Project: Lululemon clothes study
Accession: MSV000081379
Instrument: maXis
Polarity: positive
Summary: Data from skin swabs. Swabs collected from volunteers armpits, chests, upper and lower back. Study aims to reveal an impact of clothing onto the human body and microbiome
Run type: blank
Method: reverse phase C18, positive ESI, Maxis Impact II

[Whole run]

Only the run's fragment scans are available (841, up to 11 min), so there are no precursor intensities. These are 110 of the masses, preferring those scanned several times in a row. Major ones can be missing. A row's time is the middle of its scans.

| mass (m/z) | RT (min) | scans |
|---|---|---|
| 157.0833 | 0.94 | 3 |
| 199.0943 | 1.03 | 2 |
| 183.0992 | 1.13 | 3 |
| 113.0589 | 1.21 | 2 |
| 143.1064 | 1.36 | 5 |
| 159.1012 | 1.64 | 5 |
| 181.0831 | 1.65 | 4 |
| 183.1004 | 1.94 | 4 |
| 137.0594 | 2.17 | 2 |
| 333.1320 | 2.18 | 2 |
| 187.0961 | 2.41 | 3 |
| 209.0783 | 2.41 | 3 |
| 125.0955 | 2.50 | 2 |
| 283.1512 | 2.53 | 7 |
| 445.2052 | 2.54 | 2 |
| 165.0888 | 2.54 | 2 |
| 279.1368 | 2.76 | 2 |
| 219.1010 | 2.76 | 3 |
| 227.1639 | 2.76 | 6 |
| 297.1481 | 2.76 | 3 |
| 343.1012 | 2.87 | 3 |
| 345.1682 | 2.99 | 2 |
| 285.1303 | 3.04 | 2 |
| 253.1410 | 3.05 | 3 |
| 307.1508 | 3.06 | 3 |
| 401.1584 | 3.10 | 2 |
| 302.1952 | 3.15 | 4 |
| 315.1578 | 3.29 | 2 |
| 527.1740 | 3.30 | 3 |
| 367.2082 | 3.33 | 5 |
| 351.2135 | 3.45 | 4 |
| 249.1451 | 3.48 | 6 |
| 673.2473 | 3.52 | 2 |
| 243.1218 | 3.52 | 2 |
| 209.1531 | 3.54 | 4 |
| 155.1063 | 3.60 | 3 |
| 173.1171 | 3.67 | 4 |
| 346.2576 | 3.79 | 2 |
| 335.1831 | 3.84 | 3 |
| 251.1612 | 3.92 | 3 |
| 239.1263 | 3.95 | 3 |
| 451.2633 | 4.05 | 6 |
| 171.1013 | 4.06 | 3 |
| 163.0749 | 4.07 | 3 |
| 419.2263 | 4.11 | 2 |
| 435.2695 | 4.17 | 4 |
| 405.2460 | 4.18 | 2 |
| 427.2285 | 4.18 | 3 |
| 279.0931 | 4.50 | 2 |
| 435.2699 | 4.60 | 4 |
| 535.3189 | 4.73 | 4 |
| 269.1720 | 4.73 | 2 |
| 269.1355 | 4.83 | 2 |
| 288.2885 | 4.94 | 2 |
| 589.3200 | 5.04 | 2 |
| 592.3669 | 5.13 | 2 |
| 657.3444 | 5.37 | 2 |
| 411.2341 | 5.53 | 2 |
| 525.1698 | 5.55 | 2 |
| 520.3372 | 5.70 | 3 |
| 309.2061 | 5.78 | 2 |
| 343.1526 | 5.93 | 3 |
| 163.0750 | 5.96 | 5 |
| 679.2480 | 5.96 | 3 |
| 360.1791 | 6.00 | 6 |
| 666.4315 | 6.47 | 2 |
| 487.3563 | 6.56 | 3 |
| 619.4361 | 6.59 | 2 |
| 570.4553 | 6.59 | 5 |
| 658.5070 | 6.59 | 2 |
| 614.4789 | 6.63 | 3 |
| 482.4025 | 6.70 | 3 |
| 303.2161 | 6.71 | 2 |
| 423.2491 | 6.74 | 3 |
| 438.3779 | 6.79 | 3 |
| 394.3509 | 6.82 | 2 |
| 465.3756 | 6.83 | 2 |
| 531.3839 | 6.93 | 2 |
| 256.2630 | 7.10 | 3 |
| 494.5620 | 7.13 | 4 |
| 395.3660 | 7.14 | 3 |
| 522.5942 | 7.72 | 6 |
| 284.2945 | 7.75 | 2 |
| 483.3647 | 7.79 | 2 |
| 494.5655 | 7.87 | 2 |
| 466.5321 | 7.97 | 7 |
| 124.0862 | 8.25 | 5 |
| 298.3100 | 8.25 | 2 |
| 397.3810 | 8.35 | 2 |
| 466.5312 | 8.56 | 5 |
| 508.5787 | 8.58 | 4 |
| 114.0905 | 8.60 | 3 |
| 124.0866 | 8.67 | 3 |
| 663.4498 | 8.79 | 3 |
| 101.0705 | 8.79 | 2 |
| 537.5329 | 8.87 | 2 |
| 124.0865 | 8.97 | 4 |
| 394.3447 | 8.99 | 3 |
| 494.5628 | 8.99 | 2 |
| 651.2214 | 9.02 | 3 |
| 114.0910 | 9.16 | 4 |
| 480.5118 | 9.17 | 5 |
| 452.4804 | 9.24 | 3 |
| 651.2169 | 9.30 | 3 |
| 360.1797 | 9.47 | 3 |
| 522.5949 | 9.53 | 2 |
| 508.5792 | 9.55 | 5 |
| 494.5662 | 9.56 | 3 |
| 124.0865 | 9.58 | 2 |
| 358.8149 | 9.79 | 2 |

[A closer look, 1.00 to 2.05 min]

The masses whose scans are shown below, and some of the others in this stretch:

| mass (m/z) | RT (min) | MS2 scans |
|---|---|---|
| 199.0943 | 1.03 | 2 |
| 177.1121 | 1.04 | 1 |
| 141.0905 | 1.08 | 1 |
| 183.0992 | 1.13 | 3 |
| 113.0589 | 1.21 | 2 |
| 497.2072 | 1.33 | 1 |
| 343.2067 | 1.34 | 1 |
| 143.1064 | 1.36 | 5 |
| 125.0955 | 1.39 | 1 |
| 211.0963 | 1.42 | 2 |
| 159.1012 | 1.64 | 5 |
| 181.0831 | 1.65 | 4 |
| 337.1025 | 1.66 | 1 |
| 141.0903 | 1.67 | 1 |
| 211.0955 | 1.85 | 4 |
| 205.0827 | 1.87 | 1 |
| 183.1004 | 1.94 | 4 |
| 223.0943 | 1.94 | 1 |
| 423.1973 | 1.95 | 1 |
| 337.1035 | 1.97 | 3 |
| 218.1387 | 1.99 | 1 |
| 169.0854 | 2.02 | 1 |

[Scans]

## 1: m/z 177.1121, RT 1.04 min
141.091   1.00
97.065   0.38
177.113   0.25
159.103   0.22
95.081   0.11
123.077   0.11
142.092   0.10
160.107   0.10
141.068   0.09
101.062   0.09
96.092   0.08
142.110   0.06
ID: C8H17O4+; most likely C8H16O4 as [M+H]+. No structure assigned.
Peak formulas, by exact mass:
97.065 C6H9O+
141.091 C8H13O2+ (2 H2O lost)
159.103 C8H15O3+ (H2O lost)
177.113 precursor
Candidates for C8H16O4 [M+H]+, with the chance of each:
CC(O)C1(O)CCC(O)OC1C (in silico) 0.08
2,3-Dihydropyrenophorolic acid, CC(O)CCC(O)CCC(=O)O 0.04
other 0.88

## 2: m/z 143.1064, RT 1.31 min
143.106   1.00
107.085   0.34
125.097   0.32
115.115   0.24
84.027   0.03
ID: C8H15O2+; most likely C8H14O2 as [M+H]+. No structure assigned.
Peak formulas, by exact mass:
107.085 C8H11+ (2 H2O lost)
125.097 C8H13O+ (H2O lost)
143.106 precursor
Candidates for C8H14O2 [M+H]+, with the chance of each:
gamma-Octanolactone, CCCCC1CCC(=O)O1 0.43
6-methyl-7,9-dioxabicyclo[4.2.1]nonane, CC12CCCCC(CO1)O2 0.04
2-ethyl-4-methyloxolane-2-carbaldehyde, CCC1(C=O)CC(C)CO1 0.04
other 0.49

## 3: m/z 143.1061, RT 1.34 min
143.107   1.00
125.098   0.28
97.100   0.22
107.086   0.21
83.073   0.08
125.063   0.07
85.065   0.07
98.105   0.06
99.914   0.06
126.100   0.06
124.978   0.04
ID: C8H15O2+; most likely C8H14O2 as [M+H]+. No structure assigned.
Peak formulas, by exact mass:
85.065 C5H9O+ (C3H6O lost)
97.100 C7H13+ (CH2O2 lost)
107.086 C8H11+ (2 H2O lost)
125.098 C8H13O+ (H2O lost)
143.107 precursor
Candidates for C8H14O2 [M+H]+, with the chance of each:
CCCC1CCCC(=O)O1 0.21
2-hydroxy-2,5,5-trimethylcyclopentan-1-one, CC1(C)CCC(C)(O)C1=O 0.04
gamma-Octanolactone, CCCCC1CCC(=O)O1 0.03
3,6-Octanedione, CCC(=O)CCC(=O)CC 0.03
other 0.69

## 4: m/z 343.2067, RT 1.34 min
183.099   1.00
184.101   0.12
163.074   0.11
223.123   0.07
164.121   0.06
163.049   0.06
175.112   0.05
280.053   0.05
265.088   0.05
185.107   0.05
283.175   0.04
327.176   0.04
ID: Composition C16H32NaO6+; not identified further.
Peak formulas, by exact mass:
175.112 C12H15O+
183.099 C8H16NaO3+ (C8H16O3 lost)
327.176 C15H28NaO6+ (CH4 lost)

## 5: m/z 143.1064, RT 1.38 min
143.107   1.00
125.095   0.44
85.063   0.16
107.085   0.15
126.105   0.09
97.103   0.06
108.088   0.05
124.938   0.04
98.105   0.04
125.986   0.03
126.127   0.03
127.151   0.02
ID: C8H15O2+; most likely C8H14O2 as [M+H]+. No structure assigned. Likely class: Lactones.
Peak formulas, by exact mass:
85.063 C5H9O+ (C3H6O lost)
97.103 C7H13+ (CH2O2 lost)
107.085 C8H11+ (2 H2O lost)
125.095 C8H13O+ (H2O lost)
143.107 precursor
Candidates for C8H14O2 [M+H]+, with the chance of each:
CCCC1CCCC(=O)O1 0.23
gamma-Octanolactone, CCCCC1CCC(=O)O1 0.12
other 0.65

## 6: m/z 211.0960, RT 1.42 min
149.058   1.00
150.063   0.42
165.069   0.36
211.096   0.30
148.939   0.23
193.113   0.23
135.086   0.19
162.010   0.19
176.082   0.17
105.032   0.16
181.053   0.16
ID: Tentatively 2-(2-Hydroxyethoxy)ethyl benzoate, O=C(OCCOCCO)c1ccccc1 (C11H14O4, [M+H]+).

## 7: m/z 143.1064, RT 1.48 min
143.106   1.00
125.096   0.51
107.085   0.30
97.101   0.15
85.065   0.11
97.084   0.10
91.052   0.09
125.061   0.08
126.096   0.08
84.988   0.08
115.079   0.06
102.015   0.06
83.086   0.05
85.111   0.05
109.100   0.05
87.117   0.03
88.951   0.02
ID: C8H15O2+; most likely C8H14O2 as [M+H]+. No structure assigned.
Peak formulas, by exact mass:
83.086 C6H11+ (C2H4O2 lost)
85.065 C5H9O+ (C3H6O lost)
87.117 C6H15+ (C2O2 lost)
91.052 C7H7+
97.101 C7H13+ (CH2O2 lost)
107.085 C8H11+ (2 H2O lost)
125.096 C8H13O+ (H2O lost)
143.106 precursor
Candidates for C8H14O2 [M+H]+, with the chance of each:
gamma-Octanolactone, CCCCC1CCC(=O)O1 0.09
3,6-Octanedione, CCC(=O)CCC(=O)CC 0.04
6-methylheptane-2,5-dione, CC(=O)CCC(=O)C(C)C 0.04
3-methylheptane-2,6-dione, CC(=O)CCC(C)C(C)=O 0.03
2,5-Octanedione, CCCC(=O)CCC(C)=O 0.03
other 0.77

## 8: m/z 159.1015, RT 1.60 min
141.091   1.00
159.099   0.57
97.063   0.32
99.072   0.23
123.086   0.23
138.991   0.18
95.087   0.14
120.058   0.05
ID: Precursor loses H2O to 141.091, CH2O2 + H2O to 95.087. By mass alone: 95.087 C7H11+. No formula scored well. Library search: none.

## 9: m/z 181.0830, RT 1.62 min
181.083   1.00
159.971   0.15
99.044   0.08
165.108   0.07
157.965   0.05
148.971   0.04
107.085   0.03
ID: Ion formula probably C8H14NaO3+. Another ion of the same compound would help confirm this.

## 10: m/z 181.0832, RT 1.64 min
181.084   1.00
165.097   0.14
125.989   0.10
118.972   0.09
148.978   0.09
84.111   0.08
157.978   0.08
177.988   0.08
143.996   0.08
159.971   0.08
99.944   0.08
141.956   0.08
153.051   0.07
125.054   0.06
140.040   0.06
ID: Ion formula probably C8H14NaO3+. Another ion of the same compound would help confirm this.

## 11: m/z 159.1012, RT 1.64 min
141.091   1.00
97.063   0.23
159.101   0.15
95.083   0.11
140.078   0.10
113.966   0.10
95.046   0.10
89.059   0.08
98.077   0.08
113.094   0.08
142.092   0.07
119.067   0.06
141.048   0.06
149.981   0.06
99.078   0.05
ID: C8H15O3+; most likely C8H14O3 as [M+H]+. No structure assigned. A better scan would help confirm this.
Peak formulas, by exact mass:
89.059 C4H9O2+ (C4H6O lost)
97.063 C6H9O+ (C2H6O2 lost)
113.094 C7H13O+ (CH2O2 lost)
141.091 C8H13O2+ (H2O lost)
159.101 precursor
Candidates for C8H14O3 [M+H]+, with the chance of each:
5-Oxooctanoic acid, CCCC(=O)CCCC(=O)O 0.10
2-n-Propyl-4-oxopentanoic acid, CCCC(CC(C)=O)C(=O)O 0.05
5-tert-butyl-3-hydroxyoxolan-2-one, CC(C)(C)C1CC(O)C(=O)O1 0.03
other 0.82

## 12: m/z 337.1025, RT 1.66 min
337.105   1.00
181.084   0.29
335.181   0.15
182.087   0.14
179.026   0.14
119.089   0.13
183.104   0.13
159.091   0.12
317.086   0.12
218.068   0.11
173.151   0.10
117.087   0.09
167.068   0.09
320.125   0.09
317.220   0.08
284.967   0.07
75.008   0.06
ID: Ion formula probably C18H18NaO5+. Another ion of the same compound would help confirm this.

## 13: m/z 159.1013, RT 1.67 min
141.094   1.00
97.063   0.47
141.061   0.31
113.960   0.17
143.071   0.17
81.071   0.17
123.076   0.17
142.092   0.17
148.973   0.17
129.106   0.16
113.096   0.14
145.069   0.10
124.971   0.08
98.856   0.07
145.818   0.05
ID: Ion formula probably C8H15O3+.

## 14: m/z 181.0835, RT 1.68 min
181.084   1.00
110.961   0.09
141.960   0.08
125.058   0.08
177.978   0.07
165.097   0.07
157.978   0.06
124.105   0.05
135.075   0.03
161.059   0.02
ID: Comes out with scan 11, and together they fit one molecule, C8H14O3, as [M+H]+ there and [M+Na]+ here. The ion is then C8H14NaO3+.

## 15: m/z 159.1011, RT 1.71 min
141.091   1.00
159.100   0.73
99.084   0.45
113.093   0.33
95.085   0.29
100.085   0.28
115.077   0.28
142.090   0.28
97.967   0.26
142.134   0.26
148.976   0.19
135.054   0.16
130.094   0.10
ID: C8H15O3+; most likely C8H14O3 as [M+H]+. No structure assigned.

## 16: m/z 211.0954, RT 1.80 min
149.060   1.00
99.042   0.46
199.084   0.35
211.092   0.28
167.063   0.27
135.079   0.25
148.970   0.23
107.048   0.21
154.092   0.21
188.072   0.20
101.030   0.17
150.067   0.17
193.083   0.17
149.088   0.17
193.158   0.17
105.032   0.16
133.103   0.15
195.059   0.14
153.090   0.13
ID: Ion formula probably C11H15O4+. A better scan would help confirm this.

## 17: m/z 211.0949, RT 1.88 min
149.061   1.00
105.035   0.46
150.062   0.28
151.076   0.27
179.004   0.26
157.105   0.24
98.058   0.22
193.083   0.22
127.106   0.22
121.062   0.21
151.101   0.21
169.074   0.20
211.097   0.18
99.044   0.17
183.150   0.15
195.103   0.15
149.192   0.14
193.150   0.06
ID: Composition C11H15O4+; not identified further. A better scan would help confirm this.

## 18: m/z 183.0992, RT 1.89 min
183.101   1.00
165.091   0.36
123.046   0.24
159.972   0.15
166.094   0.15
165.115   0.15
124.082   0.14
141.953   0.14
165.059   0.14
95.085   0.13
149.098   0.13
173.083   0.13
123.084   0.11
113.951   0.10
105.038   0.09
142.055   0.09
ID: Composition C10H15O3+; not identified further. A better scan would help confirm this.

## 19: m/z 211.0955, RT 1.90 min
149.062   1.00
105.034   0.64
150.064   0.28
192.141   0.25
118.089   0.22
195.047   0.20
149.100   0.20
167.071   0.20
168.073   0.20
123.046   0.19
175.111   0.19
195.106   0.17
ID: Composition C11H15O4+; not identified further. A better scan would help confirm this.

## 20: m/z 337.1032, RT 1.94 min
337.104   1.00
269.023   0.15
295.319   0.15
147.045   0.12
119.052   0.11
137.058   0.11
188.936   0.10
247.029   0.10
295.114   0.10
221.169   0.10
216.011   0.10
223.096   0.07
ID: Composition C18H18NaO5+; not identified further. Another ion of the same compound would help confirm this.

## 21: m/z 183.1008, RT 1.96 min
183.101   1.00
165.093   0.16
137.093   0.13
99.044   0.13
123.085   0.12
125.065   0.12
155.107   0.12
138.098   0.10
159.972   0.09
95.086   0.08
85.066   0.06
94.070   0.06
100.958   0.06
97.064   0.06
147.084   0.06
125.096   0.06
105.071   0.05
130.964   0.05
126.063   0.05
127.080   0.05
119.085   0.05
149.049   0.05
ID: C10H15O3+; most likely C10H14O3 as [M+H]+. No structure assigned.

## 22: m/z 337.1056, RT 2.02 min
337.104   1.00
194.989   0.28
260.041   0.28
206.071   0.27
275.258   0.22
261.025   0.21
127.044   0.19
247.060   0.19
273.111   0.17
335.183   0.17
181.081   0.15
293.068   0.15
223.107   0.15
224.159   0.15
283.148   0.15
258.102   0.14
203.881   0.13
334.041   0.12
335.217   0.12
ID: Ion formula probably C18H18NaO5+. Another ion of the same compound would help confirm this.

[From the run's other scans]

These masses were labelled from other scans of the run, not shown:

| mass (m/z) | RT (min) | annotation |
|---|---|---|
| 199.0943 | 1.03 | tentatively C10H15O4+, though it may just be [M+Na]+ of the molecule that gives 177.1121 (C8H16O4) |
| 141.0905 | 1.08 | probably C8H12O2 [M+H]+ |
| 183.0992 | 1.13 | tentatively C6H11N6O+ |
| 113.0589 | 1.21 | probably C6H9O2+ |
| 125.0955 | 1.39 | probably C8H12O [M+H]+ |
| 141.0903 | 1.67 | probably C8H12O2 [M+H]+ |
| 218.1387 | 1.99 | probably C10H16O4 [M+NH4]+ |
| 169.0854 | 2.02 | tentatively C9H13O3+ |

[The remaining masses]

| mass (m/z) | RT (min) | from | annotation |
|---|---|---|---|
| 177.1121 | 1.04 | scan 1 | probably C8H16O4 [M+H]+ |
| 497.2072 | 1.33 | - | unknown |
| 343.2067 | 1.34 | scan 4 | C16H32NaO6+ |
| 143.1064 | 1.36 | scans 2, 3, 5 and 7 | probably C8H14O2 [M+H]+ |
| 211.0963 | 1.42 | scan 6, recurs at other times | tentatively 2-(2-Hydroxyethoxy)ethyl benzoate, C11H14O4 [M+H]+, usually a lab contaminant (perhaps background, or a peak's tail) |
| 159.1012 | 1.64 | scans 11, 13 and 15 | probably C8H14O3 [M+H]+ |
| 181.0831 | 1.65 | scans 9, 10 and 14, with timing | probably [M+Na]+ of the molecule that gives 159.1012 (C8H14O3) |
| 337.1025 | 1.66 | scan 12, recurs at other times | tentatively C18H18NaO5+ (perhaps background, or a peak's tail) |
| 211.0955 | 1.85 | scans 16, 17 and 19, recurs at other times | tentatively C11H15O4+ (perhaps background, or a peak's tail) |
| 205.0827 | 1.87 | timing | probably [M+Na]+ of the molecule that gives 183.1004 (C10H14O3) |
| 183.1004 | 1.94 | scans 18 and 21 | probably C10H14O3 [M+H]+ |
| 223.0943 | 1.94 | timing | probably [M+Na]+ of the molecule that gives 218.1387 (C10H16O4) |
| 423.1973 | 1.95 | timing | probably [2M+Na]+ of the molecule that gives 218.1387 (C10H16O4) |
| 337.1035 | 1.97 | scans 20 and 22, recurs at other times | probably C18H18NaO5+ (perhaps background, or a peak's tail) |

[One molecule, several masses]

- At 1.64 min, 2 masses probably come from one molecule, C8H14O3: 159.1012 [M+H]+ and 181.0831 [M+Na]+.
- At 1.94 min, 2 masses probably come from one molecule, C10H14O3: 183.1004 [M+H]+ and 205.0827 [M+Na]+.
- At 1.99 min, 3 masses probably come from one molecule, C10H16O4: 218.1387 [M+NH4]+, 223.0943 [M+Na]+ and 423.1973 [2M+Na]+.